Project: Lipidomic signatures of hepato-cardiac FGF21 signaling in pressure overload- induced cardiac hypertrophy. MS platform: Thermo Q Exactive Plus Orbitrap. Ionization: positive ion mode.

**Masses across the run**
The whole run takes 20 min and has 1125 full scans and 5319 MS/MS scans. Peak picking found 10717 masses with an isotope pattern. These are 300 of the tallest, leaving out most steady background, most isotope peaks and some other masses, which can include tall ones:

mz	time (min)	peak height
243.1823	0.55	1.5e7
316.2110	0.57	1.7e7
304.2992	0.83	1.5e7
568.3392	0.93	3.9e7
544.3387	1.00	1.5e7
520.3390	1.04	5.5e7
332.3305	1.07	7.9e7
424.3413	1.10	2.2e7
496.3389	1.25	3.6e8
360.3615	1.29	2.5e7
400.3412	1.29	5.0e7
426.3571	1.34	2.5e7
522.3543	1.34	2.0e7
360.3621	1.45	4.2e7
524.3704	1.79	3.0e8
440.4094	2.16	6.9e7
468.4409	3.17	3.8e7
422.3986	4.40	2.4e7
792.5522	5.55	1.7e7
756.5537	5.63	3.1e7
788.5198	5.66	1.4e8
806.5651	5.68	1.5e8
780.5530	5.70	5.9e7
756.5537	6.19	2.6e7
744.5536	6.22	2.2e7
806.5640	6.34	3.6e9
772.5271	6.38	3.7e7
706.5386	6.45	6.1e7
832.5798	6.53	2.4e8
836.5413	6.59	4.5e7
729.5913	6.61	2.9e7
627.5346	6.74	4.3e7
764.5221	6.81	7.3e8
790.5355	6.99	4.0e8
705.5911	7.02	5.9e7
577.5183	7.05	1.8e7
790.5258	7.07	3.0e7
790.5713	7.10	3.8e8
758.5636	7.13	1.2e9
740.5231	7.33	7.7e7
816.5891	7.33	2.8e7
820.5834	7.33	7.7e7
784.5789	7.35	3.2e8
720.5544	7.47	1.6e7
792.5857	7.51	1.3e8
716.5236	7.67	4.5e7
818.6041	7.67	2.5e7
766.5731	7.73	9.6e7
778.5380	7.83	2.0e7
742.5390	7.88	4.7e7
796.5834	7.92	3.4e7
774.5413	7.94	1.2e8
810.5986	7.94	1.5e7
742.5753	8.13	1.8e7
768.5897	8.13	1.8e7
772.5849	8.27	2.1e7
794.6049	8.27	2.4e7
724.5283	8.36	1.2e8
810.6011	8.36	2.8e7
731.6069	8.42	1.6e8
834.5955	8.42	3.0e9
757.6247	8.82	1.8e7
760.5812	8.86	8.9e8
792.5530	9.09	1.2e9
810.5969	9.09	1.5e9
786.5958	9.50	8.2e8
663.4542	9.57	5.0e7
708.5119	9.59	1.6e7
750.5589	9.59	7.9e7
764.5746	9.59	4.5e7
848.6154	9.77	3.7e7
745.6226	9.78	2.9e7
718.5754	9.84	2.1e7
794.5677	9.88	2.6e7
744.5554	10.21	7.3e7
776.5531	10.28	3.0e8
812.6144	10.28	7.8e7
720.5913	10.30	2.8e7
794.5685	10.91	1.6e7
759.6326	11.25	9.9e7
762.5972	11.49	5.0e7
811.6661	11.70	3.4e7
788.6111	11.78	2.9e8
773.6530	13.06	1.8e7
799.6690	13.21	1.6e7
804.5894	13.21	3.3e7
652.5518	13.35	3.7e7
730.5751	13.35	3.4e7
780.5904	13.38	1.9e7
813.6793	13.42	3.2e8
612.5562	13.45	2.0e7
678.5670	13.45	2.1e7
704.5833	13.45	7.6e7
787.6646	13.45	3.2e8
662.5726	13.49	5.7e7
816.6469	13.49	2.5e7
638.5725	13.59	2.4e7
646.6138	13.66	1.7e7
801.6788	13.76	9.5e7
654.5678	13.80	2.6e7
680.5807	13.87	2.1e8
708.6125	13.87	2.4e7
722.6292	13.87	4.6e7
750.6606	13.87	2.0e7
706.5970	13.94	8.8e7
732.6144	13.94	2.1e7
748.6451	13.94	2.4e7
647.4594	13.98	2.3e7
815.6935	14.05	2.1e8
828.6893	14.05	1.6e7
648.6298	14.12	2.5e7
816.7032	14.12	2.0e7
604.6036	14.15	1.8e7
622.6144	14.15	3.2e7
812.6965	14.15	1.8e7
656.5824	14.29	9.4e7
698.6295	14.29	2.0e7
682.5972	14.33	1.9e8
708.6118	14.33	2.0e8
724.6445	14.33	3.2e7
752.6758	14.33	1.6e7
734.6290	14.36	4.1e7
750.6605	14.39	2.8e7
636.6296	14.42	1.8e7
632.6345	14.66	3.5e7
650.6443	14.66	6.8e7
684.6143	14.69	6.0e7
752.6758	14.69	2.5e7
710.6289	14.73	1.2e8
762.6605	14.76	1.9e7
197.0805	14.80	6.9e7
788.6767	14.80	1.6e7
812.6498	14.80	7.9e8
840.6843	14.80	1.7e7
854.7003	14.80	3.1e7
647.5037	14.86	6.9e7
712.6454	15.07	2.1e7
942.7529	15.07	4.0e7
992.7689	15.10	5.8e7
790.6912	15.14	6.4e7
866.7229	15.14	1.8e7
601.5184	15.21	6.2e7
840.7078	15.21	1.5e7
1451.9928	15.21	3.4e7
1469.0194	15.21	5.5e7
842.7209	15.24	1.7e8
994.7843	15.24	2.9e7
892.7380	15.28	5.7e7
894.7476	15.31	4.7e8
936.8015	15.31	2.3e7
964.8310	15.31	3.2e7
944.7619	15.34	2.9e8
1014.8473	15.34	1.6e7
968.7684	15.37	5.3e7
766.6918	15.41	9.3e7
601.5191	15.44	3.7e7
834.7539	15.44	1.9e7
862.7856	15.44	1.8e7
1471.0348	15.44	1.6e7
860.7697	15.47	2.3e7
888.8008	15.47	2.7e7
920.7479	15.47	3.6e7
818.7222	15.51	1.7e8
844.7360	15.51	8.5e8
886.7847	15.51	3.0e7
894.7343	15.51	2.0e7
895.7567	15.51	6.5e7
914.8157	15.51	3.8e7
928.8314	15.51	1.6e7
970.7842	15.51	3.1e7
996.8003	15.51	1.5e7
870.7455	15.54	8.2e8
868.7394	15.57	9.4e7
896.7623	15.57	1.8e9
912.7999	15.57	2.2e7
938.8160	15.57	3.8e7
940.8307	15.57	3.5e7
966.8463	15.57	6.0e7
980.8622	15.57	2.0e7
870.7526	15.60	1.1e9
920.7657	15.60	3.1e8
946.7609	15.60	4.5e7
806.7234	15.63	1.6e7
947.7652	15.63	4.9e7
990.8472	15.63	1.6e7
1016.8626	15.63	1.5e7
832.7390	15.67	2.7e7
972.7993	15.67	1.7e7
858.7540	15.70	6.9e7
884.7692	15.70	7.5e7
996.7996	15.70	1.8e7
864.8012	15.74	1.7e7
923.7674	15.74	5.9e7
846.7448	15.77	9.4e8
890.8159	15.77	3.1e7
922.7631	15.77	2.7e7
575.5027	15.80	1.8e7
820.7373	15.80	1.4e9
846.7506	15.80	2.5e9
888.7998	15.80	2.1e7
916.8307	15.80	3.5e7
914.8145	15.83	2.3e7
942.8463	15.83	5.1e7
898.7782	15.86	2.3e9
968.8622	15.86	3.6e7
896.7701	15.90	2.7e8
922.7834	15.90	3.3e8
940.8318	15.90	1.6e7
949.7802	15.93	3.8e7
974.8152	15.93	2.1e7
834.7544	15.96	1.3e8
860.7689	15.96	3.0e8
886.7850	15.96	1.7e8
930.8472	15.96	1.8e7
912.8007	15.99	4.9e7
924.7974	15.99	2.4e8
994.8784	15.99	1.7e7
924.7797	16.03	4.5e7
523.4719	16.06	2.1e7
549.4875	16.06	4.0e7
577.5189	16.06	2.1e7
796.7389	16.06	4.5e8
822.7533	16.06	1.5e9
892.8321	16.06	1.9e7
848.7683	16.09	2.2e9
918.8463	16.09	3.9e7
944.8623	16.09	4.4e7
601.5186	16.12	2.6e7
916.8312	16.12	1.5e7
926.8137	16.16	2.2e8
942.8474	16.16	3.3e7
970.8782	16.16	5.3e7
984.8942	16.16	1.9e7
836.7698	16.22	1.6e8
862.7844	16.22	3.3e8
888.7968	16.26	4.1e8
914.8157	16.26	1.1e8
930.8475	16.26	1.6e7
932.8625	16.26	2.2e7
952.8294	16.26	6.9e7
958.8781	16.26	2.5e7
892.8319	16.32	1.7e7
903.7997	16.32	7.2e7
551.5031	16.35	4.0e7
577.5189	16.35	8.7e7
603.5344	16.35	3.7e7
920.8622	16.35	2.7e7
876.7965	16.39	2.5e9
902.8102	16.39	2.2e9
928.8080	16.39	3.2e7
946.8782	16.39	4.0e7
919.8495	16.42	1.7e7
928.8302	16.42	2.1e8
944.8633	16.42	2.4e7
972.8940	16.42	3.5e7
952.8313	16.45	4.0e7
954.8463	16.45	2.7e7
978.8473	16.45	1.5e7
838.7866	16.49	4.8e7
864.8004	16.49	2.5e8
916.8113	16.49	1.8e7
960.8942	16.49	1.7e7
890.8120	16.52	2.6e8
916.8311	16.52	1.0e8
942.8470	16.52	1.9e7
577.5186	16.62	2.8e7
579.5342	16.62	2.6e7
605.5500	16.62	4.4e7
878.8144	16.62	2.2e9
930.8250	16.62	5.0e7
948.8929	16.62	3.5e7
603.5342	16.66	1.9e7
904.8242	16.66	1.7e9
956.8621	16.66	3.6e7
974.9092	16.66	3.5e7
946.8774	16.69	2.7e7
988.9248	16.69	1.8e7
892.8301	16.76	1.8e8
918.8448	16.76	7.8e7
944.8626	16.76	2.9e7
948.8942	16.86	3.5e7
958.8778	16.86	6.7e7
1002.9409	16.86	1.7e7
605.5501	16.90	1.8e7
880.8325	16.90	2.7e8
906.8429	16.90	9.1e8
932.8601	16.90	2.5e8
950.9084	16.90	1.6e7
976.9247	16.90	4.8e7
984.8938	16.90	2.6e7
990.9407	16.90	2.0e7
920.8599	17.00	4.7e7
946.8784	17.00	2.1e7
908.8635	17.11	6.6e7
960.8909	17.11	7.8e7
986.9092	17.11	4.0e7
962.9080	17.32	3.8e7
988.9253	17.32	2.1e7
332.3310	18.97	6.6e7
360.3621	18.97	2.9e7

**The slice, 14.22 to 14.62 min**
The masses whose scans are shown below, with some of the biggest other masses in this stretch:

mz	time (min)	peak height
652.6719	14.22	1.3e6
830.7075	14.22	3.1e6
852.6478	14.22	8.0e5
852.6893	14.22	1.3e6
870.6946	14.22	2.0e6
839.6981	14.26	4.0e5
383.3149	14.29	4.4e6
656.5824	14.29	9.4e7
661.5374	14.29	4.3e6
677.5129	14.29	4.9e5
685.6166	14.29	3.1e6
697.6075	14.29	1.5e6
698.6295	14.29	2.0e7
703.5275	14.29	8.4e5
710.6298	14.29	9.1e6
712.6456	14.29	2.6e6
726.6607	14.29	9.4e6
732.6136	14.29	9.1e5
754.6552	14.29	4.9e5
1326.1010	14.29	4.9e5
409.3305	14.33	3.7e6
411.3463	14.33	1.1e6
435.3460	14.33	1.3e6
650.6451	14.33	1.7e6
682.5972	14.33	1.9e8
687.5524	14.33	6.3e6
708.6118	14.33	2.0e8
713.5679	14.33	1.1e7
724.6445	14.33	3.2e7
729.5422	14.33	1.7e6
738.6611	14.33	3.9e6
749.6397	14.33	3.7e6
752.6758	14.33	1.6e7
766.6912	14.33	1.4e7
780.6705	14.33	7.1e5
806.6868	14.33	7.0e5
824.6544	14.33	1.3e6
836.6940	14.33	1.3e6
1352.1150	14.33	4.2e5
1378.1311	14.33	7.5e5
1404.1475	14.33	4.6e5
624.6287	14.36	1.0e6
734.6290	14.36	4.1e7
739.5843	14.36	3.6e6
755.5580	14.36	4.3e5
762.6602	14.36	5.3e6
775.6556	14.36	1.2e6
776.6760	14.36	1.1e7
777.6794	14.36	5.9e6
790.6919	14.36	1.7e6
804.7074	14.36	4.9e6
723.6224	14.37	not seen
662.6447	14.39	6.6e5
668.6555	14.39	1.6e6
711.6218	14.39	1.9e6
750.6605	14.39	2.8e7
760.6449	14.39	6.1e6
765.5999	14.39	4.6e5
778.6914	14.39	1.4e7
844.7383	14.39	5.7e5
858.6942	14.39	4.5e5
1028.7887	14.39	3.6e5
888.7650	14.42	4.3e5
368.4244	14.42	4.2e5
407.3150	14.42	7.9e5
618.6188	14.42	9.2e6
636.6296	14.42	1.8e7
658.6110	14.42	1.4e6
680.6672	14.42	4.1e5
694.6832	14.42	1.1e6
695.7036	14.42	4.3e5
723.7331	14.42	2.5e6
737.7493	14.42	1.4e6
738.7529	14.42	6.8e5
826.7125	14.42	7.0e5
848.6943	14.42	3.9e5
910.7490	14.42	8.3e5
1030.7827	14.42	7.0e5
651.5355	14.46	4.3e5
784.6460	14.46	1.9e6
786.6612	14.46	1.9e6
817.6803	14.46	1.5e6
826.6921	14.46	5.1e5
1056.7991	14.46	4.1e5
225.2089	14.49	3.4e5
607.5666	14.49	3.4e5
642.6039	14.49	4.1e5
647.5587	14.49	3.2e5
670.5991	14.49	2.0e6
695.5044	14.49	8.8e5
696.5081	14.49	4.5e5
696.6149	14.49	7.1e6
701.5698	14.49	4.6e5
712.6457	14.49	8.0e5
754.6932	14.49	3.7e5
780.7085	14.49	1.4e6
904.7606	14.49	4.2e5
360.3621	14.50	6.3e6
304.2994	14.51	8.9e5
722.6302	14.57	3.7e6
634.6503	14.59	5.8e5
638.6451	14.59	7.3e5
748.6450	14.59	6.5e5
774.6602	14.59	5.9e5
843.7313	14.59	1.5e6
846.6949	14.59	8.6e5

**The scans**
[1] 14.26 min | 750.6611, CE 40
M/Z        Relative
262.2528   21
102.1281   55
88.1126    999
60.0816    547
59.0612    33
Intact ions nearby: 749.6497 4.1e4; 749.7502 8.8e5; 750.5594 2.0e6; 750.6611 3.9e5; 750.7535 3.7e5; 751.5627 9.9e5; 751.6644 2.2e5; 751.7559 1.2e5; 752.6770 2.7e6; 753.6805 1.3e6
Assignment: Tentative composition C46H88NO6+. The spectrum may be mixed.

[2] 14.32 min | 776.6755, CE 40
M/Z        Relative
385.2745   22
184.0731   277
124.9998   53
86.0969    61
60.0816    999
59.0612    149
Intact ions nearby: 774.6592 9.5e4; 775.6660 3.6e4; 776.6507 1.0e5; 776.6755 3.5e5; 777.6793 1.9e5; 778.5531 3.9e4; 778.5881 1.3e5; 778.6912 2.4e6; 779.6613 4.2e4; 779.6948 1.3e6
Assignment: Tentative composition C48H90NO6+. This ion alone may not settle the call.
Annotated peaks:
86.0969 = C5H12N+
60.0816 = C3H10N+

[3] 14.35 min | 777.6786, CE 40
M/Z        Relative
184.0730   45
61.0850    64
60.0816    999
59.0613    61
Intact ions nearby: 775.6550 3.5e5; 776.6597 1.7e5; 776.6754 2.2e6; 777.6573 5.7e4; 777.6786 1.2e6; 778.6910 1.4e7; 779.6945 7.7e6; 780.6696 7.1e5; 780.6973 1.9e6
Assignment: Small ions: 60.0816 C3H10N+, 59.0613 C2H7N2+.

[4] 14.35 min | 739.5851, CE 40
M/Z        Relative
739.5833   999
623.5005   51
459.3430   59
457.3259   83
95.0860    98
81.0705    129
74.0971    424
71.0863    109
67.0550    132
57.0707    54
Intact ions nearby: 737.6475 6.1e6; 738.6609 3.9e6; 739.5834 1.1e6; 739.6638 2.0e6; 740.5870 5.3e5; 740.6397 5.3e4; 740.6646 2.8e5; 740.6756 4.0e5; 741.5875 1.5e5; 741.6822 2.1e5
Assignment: Ion formula C45H80NaO6+; adduct and structure open. This ion alone may not settle the call. The spectrum may be mixed.
Annotated peaks:
739.5833 = C45H80NaO6+ (precursor)
623.5005 = C39H68NaO4+
95.0860 = C7H11+
81.0705 = C6H9+
71.0863 = C5H11+
67.0550 = C5H7+
57.0707 = C4H9+

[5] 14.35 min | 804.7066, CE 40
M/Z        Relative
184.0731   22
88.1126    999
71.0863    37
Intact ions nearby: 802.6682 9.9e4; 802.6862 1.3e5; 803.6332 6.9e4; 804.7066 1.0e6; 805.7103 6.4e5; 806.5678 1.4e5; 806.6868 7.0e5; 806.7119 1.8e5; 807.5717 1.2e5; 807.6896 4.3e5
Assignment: Tentative composition C50H94NO6+.
Annotated peaks:
88.1126 = C5H14N+

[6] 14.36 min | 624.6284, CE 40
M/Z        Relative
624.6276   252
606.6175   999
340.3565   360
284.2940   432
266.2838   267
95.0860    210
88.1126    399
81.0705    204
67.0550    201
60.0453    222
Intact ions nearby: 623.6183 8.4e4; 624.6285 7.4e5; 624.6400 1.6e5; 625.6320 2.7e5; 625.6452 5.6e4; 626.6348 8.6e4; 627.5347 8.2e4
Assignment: C40H81NO3, [M+H]+: Cer 40:0;O2 or an isomer (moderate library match).
Annotated peaks:
624.6276 = C40H82NO3+ (precursor)
606.6175 = C40H80NO2+ loss of H2O
340.3565 = C22H46NO+
284.2940 = C18H38NO+
266.2838 = C18H36N+
95.0860 = C7H11+

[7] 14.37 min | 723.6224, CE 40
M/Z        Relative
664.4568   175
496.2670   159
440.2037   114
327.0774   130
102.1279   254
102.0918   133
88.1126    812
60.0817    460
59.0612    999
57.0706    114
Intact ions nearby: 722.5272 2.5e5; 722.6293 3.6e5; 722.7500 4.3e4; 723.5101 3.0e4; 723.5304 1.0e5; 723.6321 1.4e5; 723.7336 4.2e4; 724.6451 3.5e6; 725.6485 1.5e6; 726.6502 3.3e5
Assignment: Tentative composition C43H83N2O6+. This ion alone may not settle the call.
Annotated peaks:
102.1279 = C6H16N+
102.0918 = C5H12NO+
88.1126 = C5H14N+
60.0817 = C3H10N+
59.0612 = C2H7N2+
57.0706 = C4H9+

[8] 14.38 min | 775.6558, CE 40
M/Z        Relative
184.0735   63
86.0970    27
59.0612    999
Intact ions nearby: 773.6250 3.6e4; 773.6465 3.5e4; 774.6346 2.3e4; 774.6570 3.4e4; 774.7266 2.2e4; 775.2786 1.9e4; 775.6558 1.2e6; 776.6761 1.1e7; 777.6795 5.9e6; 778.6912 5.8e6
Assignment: Tentative composition C47H87N2O6+. This ion alone may not settle the call.
Annotated peaks:
59.0612 = C2H7N2+

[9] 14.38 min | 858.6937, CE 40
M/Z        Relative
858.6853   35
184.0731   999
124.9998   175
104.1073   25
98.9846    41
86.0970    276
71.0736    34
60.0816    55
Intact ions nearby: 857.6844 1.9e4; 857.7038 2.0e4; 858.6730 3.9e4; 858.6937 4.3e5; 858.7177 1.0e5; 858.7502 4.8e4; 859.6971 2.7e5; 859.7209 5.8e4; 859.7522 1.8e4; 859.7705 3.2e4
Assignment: phosphatidylcholine; PC 41:1; C49H96NO8P; [M+H]+.
Annotated peaks:
184.0731 = C5H15NO4P+
124.9998 = C2H6O4P+
98.9846 = H4O4P+
86.0970 = C5H12N+
60.0816 = C3H10N+

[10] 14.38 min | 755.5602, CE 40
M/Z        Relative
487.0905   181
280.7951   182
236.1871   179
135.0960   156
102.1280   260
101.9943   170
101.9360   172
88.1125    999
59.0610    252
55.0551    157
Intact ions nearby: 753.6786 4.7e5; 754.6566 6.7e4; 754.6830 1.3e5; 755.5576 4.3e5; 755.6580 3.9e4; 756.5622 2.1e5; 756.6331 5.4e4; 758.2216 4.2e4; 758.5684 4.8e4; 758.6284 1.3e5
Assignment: Appears at about the same time as scan 4, and the two masses fit one molecule, C45H80O6, as [M+Na]+ there and [M+K]+ here. So this ion is probably C45H80KO6+.

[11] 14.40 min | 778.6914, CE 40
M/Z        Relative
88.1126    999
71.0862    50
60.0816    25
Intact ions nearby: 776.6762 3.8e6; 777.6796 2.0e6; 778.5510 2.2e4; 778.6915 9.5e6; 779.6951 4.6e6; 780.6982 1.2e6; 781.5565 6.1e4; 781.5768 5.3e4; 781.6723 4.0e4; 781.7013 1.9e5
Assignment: Tentative composition C48H92NO6+.
Annotated peaks:
88.1126 = C5H14N+
71.0862 = C5H11+

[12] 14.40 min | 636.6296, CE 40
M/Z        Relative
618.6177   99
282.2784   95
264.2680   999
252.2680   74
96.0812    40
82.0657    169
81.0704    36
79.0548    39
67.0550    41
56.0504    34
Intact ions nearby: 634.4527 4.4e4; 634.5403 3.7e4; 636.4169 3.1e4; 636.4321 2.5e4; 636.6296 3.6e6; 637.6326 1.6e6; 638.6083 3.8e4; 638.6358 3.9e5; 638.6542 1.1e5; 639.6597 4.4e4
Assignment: ceramide; Cer 18:1;O2/23:0; C41H81NO3; [M+H]+.
Annotated peaks:
618.6177 = C41H80NO2+ loss of H2O
282.2784 = C18H36NO+
264.2680 = C18H34N+
252.2680 = C17H34N+
96.0812 = C6H10N+
82.0657 = C5H8N+
67.0550 = C5H7+

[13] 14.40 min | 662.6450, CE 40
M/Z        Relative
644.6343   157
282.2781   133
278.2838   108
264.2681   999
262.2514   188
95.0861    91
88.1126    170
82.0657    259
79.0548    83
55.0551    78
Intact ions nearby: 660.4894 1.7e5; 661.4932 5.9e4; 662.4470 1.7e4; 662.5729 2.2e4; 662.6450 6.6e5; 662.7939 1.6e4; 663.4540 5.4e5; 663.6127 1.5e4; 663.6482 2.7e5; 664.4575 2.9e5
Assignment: ceramide; Cer 18:1;O2/25:1; C43H83NO3; [M+H]+. Double-bond positions are not determined.
Annotated peaks:
644.6343 = C43H82NO2+ loss of H2O
278.2838 = C19H36N+
264.2681 = C18H34N+
95.0861 = C7H11+
88.1126 = C5H14N+
82.0657 = C5H8N+
79.0548 = C6H7+
55.0551 = C4H7+

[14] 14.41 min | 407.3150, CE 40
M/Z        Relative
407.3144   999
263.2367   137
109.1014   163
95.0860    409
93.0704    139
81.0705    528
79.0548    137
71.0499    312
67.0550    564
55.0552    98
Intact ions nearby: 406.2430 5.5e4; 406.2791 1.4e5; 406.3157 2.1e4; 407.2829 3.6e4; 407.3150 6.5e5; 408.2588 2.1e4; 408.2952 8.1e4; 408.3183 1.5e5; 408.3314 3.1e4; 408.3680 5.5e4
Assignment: Ion formula C25H43O4+; adduct and structure open.
Annotated peaks:
407.3144 = C25H43O4+ (precursor)
263.2367 = C18H31O+
109.1014 = C8H13+
95.0860 = C7H11+
93.0704 = C7H9+
81.0705 = C6H9+
79.0548 = C6H7+
71.0499 = C4H7O+
67.0550 = C5H7+
55.0552 = C4H7+

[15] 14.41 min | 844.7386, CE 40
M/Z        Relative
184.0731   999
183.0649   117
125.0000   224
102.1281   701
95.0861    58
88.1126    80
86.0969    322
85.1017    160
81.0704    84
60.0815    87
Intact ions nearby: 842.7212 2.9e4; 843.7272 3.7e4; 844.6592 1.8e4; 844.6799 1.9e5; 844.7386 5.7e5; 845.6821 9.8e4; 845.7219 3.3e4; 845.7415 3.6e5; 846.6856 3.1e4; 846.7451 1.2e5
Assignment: Small ions: 102.1281 C6H16N+, 95.0861 C7H11+, 88.1126 C5H14N+, 86.0969 C5H12N+, 85.1017 C6H13+, 81.0704 C6H9+, 60.0815 C3H10N+.

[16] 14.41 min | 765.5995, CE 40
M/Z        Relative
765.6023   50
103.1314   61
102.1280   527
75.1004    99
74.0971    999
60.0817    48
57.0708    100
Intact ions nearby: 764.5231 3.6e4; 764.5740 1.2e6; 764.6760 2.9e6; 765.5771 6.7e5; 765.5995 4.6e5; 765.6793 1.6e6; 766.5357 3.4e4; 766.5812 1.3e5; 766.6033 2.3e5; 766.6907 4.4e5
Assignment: Tentative composition C47H82NaO6+. This ion alone may not settle the call. Some main peaks are unassigned, so the spectrum may be mixed. The spectrum may be mixed.

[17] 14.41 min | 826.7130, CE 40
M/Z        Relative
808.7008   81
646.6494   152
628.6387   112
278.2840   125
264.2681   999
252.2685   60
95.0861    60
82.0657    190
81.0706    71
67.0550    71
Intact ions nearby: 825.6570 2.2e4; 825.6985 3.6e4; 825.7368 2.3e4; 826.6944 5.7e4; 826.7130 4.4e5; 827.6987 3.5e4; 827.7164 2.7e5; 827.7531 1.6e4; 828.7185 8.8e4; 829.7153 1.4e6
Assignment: HexCer 18:1;O2/25:0, C49H95NO8, [M+H]+; hexosylceramide by its class-specific fragments.
Annotated peaks:
808.7008 = C49H94NO7+ loss of H2O
646.6494 = C43H84NO2+
628.6387 = C43H82NO+
278.2840 = C19H36N+
264.2681 = C18H34N+
252.2685 = C17H34N+
95.0861 = C7H11+
82.0657 = C5H8N+
81.0706 = C6H9+
67.0550 = C5H7+

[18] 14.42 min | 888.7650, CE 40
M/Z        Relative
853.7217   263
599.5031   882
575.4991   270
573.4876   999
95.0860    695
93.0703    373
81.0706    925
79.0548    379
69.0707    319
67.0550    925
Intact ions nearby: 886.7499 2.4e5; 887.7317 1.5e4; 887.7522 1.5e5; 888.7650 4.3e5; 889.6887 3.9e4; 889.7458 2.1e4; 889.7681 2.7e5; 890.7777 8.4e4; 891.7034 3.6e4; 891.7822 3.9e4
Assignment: Tentative composition C55H102NO7+.
Annotated peaks:
599.5031 = C39H67O4+
573.4876 = C37H65O4+
95.0860 = C7H11+
93.0703 = C7H9+
81.0706 = C6H9+
79.0548 = C6H7+
69.0707 = C5H9+
67.0550 = C5H7+

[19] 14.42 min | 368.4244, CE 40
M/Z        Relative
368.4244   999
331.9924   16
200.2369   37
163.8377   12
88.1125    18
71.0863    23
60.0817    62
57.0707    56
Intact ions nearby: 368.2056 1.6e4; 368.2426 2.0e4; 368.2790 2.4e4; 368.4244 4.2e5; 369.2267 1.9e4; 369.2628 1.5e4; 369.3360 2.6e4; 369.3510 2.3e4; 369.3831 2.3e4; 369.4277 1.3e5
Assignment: Ion formula C25H54N+; adduct and structure open.
Annotated peaks:
368.4244 = C25H54N+ (precursor)
200.2369 = C13H30N+
88.1125 = C5H14N+
71.0863 = C5H11+
60.0817 = C3H10N+
57.0707 = C4H9+

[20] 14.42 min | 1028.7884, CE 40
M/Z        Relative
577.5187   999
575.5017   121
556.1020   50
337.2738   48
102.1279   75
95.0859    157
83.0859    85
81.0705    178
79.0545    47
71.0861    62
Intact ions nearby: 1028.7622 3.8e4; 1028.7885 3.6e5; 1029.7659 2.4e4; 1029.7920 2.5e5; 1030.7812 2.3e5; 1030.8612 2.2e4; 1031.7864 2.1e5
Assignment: Small ions: 102.1279 C6H16N+, 95.0859 C7H11+, 83.0859 C6H11+, 81.0705 C6H9+, 71.0861 C5H11+.

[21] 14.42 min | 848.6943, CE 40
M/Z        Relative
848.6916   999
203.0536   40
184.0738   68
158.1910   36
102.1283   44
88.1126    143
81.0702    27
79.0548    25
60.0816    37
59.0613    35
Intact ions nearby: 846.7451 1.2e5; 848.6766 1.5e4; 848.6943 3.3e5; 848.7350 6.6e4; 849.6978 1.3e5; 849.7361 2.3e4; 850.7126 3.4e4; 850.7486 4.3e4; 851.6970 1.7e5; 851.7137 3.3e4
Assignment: Appears at about the same time as scan 17, and together they fit one molecule, C49H95NO8, as [M+H]+ there and [M+Na]+ here. Going by this scan only: Small ions: 158.1910 C10H24N+, 102.1283 C6H16N+, 88.1126 C5H14N+, 81.0702 C6H9+, 79.0548 C6H7+, 60.0816 C3H10N+, 59.0613 C2H7N2+.

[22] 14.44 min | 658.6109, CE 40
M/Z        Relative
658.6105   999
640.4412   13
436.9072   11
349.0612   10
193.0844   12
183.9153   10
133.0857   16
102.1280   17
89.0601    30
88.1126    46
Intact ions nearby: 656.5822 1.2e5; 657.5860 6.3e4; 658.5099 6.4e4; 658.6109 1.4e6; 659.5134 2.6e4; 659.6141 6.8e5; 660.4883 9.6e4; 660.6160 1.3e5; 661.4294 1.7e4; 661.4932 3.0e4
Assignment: Elutes with scan 12, and together they fit one molecule, C41H81NO3, as [M+H]+ there and [M+Na]+ here. Tentatively the lipid Cer 41:1;O2 (C41H81NO3, [M+Na]+). This ion alone may not settle the call.
Annotated peaks:
658.6105 = C41H81NNaO3+ (precursor)
193.0844 = C9H14NaO3+
102.1280 = C6H16N+
88.1126 = C5H14N+

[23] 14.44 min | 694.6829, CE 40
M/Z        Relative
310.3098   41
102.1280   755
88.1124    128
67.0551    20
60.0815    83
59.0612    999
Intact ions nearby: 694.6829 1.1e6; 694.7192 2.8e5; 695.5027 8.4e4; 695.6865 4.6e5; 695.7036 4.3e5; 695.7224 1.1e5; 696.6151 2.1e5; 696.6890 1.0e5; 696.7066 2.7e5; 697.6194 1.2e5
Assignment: Formula candidates: C43H88N3O3+ 0.71. If C43H88N3O3+: peaks explained: 310.3098 C20H40NO+, 102.1280 C6H16N+, 88.1124 C5H14N+, 60.0815 C3H10N+, 59.0612 C2H7N2+.

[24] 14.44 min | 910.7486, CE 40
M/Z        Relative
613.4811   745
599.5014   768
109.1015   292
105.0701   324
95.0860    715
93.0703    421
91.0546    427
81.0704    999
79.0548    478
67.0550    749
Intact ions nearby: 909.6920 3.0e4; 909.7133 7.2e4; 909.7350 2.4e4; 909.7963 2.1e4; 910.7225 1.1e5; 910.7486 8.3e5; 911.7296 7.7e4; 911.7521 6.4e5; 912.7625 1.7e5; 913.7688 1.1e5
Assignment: Ion formula C55H101NNaO7+; adduct and structure open. This ion alone may not settle the call.
Annotated peaks:
599.5014 = C37H68NaO4+
109.1015 = C8H13+
105.0701 = C8H9+
95.0860 = C7H11+
93.0703 = C7H9+
91.0546 = C7H7+
81.0704 = C6H9+
79.0548 = C6H7+
67.0550 = C5H7+

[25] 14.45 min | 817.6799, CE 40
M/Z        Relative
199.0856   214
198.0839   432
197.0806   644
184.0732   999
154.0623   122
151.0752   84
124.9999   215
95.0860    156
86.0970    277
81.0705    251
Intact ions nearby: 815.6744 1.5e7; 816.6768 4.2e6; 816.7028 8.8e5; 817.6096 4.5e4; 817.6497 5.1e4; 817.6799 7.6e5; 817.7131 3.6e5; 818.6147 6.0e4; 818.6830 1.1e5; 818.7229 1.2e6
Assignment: Small ions: 95.0860 C7H11+, 86.0970 C5H12N+, 81.0705 C6H9+.

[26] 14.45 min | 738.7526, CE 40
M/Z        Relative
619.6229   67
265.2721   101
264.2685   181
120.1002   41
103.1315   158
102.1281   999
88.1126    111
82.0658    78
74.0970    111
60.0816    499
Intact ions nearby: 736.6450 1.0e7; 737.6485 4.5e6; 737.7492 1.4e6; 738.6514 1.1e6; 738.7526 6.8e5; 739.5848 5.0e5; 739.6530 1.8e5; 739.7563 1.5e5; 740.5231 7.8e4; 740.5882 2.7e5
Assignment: Small ions: 102.1281 C6H16N+, 88.1126 C5H14N+, 82.0658 C5H8N+, 74.0970 C4H12N+, 60.0816 C3H10N+. Formula candidates: C51H96NO+ 0.25. The spectrum may be mixed.

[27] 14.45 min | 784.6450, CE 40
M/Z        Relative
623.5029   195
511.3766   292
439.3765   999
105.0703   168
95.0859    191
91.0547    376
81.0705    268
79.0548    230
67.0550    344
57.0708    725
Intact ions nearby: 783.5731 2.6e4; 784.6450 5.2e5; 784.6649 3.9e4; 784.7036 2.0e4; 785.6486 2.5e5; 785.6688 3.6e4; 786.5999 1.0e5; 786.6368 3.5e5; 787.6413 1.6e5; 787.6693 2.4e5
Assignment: Ion formula C49H86NO6+; adduct and structure open. Likely class: Glycerolipids.
Annotated peaks:
623.5029 = C41H67O4+
511.3766 = C33H51O4+
105.0703 = C8H9+
95.0859 = C7H11+
91.0547 = C7H7+
81.0705 = C6H9+
79.0548 = C6H7+
67.0550 = C5H7+
57.0708 = C4H9+

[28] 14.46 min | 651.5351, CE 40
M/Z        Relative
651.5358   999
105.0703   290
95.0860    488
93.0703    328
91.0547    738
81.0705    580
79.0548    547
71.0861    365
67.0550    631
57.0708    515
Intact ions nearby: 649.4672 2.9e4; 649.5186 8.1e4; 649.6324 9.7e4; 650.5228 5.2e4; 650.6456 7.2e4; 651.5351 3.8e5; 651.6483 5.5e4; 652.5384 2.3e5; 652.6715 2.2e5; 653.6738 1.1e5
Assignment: Tentative composition C43H71O4+.
Annotated peaks:
651.5358 = C43H71O4+ (precursor)
105.0703 = C8H9+
95.0860 = C7H11+
93.0703 = C7H9+
91.0547 = C7H7+
81.0705 = C6H9+
79.0548 = C6H7+
71.0861 = C5H11+
67.0550 = C5H7+
57.0708 = C4H9+

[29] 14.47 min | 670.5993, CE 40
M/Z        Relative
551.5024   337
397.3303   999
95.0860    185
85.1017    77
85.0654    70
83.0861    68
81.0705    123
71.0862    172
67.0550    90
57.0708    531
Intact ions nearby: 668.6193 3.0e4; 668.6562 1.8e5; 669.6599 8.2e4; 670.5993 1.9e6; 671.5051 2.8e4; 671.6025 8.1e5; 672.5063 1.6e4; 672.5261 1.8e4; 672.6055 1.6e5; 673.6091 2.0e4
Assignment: triacylglycerol; TG 37:0; C40H76O6; [M+NH4]+. Sum composition; the individual chains are not resolved.
Annotated peaks:
551.5024 = C35H67O4+
397.3303 = C24H45O4+
95.0860 = C7H11+
85.1017 = C6H13+
85.0654 = C5H9O+
83.0861 = C6H11+
81.0705 = C6H9+
71.0862 = C5H11+
67.0550 = C5H7+
57.0708 = C4H9+

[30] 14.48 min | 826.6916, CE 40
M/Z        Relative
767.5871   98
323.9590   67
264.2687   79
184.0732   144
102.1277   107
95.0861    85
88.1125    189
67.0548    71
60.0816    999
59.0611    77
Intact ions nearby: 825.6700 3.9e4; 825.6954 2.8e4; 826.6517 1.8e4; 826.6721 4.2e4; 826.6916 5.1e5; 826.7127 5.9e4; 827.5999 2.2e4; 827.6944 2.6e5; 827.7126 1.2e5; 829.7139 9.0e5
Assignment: Tentative composition C50H93NNaO6+. This ion alone may not settle the call.
Annotated peaks:
102.1277 = C6H16N+
95.0861 = C7H11+
88.1125 = C5H14N+
67.0548 = C5H7+
60.0816 = C3H10N+

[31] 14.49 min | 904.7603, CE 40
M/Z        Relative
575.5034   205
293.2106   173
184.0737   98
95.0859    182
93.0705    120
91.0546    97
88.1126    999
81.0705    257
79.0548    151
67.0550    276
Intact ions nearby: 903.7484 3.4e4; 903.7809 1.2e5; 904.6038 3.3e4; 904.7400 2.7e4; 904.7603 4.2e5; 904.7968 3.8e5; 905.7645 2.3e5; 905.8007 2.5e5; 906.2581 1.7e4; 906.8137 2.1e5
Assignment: Tentative composition C55H102NO8+. The spectrum may be mixed.
Annotated peaks:
575.5034 = C37H67O4+
293.2106 = C18H29O3+
95.0859 = C7H11+
93.0705 = C7H9+
91.0546 = C7H7+
81.0705 = C6H9+
79.0548 = C6H7+
67.0550 = C5H7+

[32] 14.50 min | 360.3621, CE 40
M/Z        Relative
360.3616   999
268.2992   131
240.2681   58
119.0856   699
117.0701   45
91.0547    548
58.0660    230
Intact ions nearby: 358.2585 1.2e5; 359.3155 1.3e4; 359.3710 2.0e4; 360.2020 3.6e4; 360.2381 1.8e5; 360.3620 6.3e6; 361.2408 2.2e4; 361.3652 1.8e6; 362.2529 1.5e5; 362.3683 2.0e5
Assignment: Ion formula C25H46N+; adduct and structure open.
Annotated peaks:
360.3616 = C25H46N+ (precursor)
268.2992 = C18H38N+ loss of C7H8
240.2681 = C16H34N+
119.0856 = C9H11+
117.0701 = C9H9+
91.0547 = C7H7+
58.0660 = C3H8N+

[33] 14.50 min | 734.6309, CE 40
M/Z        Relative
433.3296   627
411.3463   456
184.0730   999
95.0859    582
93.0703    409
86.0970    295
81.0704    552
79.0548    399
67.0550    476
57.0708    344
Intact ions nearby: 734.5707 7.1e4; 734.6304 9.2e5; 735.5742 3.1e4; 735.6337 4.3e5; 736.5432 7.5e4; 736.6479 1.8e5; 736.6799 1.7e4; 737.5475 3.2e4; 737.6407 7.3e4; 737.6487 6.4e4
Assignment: Elutes with scan 4, and together they fit one molecule, C45H80O6, as [M+Na]+ there and [M+NH4]+ here. The ion is then C45H84NO6+.
Annotated peaks:
411.3463 = C25H47O4+
95.0859 = C7H11+
93.0703 = C7H9+
86.0970 = C5H12N+
81.0704 = C6H9+
79.0548 = C6H7+
67.0550 = C5H7+
57.0708 = C4H9+

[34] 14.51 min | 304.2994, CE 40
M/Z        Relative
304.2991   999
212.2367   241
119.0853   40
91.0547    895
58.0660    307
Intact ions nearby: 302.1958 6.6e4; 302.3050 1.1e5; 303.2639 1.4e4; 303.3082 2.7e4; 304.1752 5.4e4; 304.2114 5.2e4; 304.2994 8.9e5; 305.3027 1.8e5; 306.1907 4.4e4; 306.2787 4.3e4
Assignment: [M]+ of C21H38N: Benzododecinium, CCCCCCCCCCCC[N+](C)(C)Cc1ccccc1, or an isomer much like it.
Annotated peaks:
304.2991 = C21H38N+ (precursor)
212.2367 = C14H30N+ loss of C7H8
119.0853 = C9H11+
91.0547 = C7H7+
58.0660 = C3H8N+

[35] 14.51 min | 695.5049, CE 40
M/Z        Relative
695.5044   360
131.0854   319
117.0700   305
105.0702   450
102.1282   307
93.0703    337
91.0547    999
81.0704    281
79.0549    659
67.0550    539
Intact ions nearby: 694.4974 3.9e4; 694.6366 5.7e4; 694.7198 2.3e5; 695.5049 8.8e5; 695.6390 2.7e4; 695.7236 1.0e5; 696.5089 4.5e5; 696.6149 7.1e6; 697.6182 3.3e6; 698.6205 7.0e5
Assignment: Small ions: 131.0854 C10H11+, 117.0700 C9H9+, 105.0702 C8H9+, 102.1282 C6H16N+, 93.0703 C7H9+, 91.0547 C7H7+, 81.0704 C6H9+, 79.0549 C6H7+, 67.0550 C5H7+. Often a marker: 91.0547 (benzyl or tropylium); isomers are possible.

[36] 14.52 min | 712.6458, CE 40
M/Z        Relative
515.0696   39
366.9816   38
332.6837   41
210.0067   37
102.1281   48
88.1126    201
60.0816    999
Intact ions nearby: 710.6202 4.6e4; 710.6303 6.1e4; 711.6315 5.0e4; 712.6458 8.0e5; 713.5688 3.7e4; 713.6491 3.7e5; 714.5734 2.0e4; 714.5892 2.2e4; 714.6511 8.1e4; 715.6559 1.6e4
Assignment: Tentative composition C43H86NO6+.

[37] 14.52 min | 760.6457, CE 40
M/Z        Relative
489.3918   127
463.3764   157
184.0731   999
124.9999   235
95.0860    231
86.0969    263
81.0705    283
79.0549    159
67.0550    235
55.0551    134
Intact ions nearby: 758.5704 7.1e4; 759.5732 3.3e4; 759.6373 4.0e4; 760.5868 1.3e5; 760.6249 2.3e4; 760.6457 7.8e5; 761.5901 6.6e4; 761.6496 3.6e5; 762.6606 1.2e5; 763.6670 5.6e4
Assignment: Small ions: 95.0860 C7H11+, 86.0969 C5H12N+, 81.0705 C6H9+, 79.0549 C6H7+, 67.0550 C5H7+, 55.0551 C4H7+.

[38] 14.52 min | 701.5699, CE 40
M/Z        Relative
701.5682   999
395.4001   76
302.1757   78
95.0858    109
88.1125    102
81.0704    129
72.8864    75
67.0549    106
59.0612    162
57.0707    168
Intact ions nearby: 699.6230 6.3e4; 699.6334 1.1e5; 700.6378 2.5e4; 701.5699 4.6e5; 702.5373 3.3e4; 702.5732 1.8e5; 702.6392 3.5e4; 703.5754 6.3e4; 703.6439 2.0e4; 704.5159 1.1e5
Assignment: Tentative composition C42H78NaO6+.
Annotated peaks:
701.5682 = C42H78NaO6+ (precursor)
95.0858 = C7H11+
81.0704 = C6H9+
67.0549 = C5H7+
57.0707 = C4H9+

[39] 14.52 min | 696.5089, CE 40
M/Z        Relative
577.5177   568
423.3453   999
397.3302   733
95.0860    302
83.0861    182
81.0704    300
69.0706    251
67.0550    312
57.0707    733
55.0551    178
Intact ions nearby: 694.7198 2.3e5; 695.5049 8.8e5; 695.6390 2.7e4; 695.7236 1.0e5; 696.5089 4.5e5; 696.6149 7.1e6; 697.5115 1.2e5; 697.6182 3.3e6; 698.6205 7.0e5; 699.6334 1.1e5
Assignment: Small ions: 95.0860 C7H11+, 83.0861 C6H11+, 81.0704 C6H9+, 69.0706 C5H9+, 67.0550 C5H7+, 57.0707 C4H9+, 55.0551 C4H7+. The spectrum may be mixed.

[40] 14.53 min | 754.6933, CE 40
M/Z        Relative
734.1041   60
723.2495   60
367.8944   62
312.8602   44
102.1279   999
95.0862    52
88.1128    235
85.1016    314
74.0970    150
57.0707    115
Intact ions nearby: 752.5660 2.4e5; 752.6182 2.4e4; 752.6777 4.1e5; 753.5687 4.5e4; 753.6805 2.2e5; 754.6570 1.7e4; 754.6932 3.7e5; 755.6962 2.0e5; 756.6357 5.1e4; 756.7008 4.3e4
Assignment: Tentative composition C46H92NO6+.
Annotated peaks:
95.0862 = C7H11+
85.1016 = C6H13+
57.0707 = C4H9+

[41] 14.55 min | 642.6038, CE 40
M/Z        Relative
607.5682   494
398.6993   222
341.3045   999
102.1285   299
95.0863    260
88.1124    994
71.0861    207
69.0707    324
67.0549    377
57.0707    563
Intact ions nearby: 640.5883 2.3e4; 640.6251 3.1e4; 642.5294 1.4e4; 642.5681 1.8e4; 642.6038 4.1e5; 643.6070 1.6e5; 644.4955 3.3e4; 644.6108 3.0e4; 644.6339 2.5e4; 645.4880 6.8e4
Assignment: Ion formula C39H80NO5+; adduct and structure open. Likely class: Glycerolipids.
Annotated peaks:
607.5682 = C39H75O4+ loss of H2O + NH3
341.3045 = C21H41O3+
95.0863 = C7H11+
71.0861 = C5H11+
69.0707 = C5H9+
67.0549 = C5H7+
57.0707 = C4H9+

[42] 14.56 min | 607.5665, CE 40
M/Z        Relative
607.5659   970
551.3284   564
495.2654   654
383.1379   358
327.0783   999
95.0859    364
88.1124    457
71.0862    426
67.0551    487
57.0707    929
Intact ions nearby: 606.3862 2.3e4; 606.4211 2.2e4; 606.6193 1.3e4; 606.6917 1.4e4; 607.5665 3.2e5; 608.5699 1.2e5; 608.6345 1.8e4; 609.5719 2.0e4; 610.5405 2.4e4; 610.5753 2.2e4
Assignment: Comes out with scan 41, whose fragments include this mass, so it may be a piece broken off in the ion source. From this scan alone: Ion formula C39H75O4+; adduct and structure open. A better scan would help confirm this.

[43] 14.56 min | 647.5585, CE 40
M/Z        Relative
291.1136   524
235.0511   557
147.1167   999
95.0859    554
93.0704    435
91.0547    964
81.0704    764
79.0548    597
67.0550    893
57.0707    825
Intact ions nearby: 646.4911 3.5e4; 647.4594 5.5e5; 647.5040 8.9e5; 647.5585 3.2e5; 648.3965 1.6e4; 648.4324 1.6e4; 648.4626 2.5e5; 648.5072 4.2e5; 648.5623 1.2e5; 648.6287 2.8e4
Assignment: Tentative composition C39H76NaO5+. The spectrum may be mixed.
Annotated peaks:
147.1167 = C11H15+
95.0859 = C7H11+
93.0704 = C7H9+
91.0547 = C7H7+
81.0704 = C6H9+
79.0548 = C6H7+
67.0550 = C5H7+
57.0707 = C4H9+

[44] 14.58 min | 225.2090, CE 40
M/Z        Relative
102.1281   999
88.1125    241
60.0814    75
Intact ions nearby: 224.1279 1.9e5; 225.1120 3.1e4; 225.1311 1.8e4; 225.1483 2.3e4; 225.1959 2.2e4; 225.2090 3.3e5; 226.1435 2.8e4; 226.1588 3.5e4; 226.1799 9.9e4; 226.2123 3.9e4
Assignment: Small ions: 102.1281 C6H16N+, 88.1125 C5H14N+, 60.0814 C3H10N+.

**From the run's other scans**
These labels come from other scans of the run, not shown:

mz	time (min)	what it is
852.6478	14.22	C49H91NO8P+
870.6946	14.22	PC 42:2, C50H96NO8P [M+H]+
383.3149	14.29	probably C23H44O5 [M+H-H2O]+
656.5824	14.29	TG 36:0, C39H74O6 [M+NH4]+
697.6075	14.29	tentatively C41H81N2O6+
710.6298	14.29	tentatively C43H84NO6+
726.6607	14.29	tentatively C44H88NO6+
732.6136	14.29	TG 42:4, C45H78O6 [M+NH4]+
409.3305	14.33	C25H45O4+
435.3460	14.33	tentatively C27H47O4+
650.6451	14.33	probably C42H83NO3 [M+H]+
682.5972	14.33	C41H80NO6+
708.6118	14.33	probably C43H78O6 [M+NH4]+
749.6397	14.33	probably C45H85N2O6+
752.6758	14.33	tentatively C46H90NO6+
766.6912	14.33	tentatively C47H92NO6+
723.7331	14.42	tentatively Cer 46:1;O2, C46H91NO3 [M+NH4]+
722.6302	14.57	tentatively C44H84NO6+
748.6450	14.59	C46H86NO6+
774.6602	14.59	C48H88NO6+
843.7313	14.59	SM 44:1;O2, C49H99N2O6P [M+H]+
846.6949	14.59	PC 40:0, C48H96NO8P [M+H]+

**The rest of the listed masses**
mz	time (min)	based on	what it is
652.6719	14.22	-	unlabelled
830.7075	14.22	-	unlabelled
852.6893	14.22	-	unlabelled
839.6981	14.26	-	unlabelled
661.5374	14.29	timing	probably [M+Na]+ of the molecule that gives 656.5824 (TG 36:0)
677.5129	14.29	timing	probably [M+K]+ of the molecule that gives 656.5824 (TG 36:0)
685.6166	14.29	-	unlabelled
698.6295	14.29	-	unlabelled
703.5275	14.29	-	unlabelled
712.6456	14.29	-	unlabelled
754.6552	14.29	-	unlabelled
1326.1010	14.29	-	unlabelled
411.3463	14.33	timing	probably an in-source fragment of the molecule that gives 734.6290 (C45H80O6)
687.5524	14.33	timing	probably [M+Na]+ of the molecule that gives 682.5972 (C41H76O6)
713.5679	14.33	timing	probably [M+Na]+ of the molecule that gives 708.6118 (C43H78O6)
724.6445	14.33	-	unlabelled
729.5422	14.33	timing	probably [M+K]+ of the molecule that gives 708.6118 (C43H78O6)
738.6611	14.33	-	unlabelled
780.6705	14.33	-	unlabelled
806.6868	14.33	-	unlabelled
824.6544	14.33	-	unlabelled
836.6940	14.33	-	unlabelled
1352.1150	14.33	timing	probably [2M+Na]+ of the molecule that gives 682.5972 (C41H76O6)
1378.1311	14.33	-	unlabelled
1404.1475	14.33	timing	probably [2M+Na]+ of the molecule that gives 708.6118 (C43H78O6)
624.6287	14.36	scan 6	tentatively Cer 40:0;O2 or an isomer, C40H81NO3 [M+H]+
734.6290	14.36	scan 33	C45H84NO6+, which with 739.5843, 755.5580 and 411.3463 fits [M+NH4]+ of C45H80O6
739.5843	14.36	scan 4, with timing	probably [M+Na]+ of the molecule that gives 734.6290 (C45H80O6)
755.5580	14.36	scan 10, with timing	probably [M+K]+ of the molecule that gives 734.6290 (C45H80O6)
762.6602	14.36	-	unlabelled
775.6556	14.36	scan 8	tentatively C47H87N2O6+
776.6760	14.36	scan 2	tentatively C48H90NO6+
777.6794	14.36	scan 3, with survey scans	probably an isotope peak of 776.6760
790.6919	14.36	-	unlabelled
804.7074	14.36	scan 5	tentatively C50H94NO6+
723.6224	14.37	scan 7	tentatively C43H83N2O6+ (not in the survey scan, so doubtful)
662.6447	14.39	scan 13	Cer 18:1;O2/25:1, C43H83NO3 [M+H]+
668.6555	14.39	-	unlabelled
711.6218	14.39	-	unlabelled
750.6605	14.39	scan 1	tentatively C46H88NO6+ (the spectrum may be mixed)
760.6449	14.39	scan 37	unlabelled
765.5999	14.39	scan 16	tentatively C47H82NaO6+ (the spectrum may be mixed)
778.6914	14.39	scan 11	tentatively C48H92NO6+
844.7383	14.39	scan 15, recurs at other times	unlabelled (perhaps background, or a peak's tail)
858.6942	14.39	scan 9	PC 41:1, C49H96NO8P [M+H]+
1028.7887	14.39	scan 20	unlabelled
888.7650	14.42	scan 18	tentatively C55H102NO7+
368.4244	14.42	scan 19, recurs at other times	C25H54N+ (perhaps background, or a peak's tail)
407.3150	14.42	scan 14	C25H43O4+
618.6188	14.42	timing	probably [M+H-H2O]+ of the molecule that gives 636.6296 (Cer 18:1;O2/23:0)
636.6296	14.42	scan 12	Cer 18:1;O2/23:0, C41H81NO3 [M+H]+
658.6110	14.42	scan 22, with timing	probably [M+Na]+ of the molecule that gives 636.6296 (Cer 18:1;O2/23:0)
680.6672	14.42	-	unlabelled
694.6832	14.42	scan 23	unlabelled
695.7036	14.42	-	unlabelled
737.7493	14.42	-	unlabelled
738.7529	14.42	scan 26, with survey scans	probably an isotope peak of 737.7493
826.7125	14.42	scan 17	HexCer 18:1;O2/25:0, C49H95NO8 [M+H]+
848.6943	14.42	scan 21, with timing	probably [M+Na]+ of the molecule that gives 826.7125 (HexCer 18:1;O2/25:0)
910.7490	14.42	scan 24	probably C55H101NNaO7+
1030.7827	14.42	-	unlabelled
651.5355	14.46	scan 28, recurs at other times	tentatively C43H71O4+ (perhaps background, or a peak's tail)
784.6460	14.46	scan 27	C49H86NO6+
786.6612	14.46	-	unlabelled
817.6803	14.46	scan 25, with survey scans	probably an isotope peak of 814.6669
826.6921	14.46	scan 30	tentatively C50H93NNaO6+
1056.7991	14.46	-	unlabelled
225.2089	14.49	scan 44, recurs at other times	unlabelled (perhaps background, or a peak's tail)
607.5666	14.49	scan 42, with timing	C39H75O4+, probably an in-source fragment of the molecule that gives 642.6039 (C39H80NO5+)
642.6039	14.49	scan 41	C39H80NO5+
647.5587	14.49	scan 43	tentatively C39H76NaO5+ (the spectrum may be mixed)
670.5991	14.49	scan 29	TG 37:0, C40H76O6 [M+NH4]+
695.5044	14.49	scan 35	unlabelled
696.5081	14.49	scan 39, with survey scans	probably an isotope peak of 695.5044
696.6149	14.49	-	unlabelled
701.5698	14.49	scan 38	tentatively C42H78NaO6+
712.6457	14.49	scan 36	tentatively C43H86NO6+
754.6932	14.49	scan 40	tentatively C46H92NO6+
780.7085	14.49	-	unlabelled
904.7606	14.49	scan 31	tentatively C55H102NO8+ (the spectrum may be mixed)
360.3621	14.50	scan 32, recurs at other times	C25H46N+ (perhaps background, or a peak's tail)
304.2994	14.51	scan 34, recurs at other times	Benzododecinium or an isomer, C21H38N [M]+, usually a lab contaminant (perhaps background, or a peak's tail)
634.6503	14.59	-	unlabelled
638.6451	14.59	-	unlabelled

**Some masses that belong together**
- At 14.29 min, 3 masses probably come from one molecule, TG 36:0 (C39H74O6): 656.5824 [M+NH4]+, 661.5374 [M+Na]+ and 677.5129 [M+K]+.
- At 14.33 min, 4 masses probably come from one molecule, C43H78O6: 708.6118 [M+NH4]+, 713.5679 [M+Na]+, 729.5422 [M+K]+ and 1404.1475 [2M+Na]+.
- At 14.33 min, 3 masses probably come from one molecule, C41H76O6: 682.5972 [M+NH4]+, 687.5524 [M+Na]+ and 1352.1150 [2M+Na]+.
- At 14.36 min, 4 masses probably come from one molecule, C45H80O6: 734.6290 [M+NH4]+, 739.5843 [M+Na]+, 755.5580 [M+K]+ and 411.3463 fragment.
- At 14.42 min, 3 masses probably come from one molecule, Cer 18:1;O2/23:0 (C41H81NO3): 636.6296 [M+H]+, 658.6110 [M+Na]+ and 618.6188 [M+H-H2O]+.
- At 14.42 min, 2 masses probably come from one molecule, HexCer 18:1;O2/25:0 (C49H95NO8): 826.7125 [M+H]+ and 848.6943 [M+Na]+.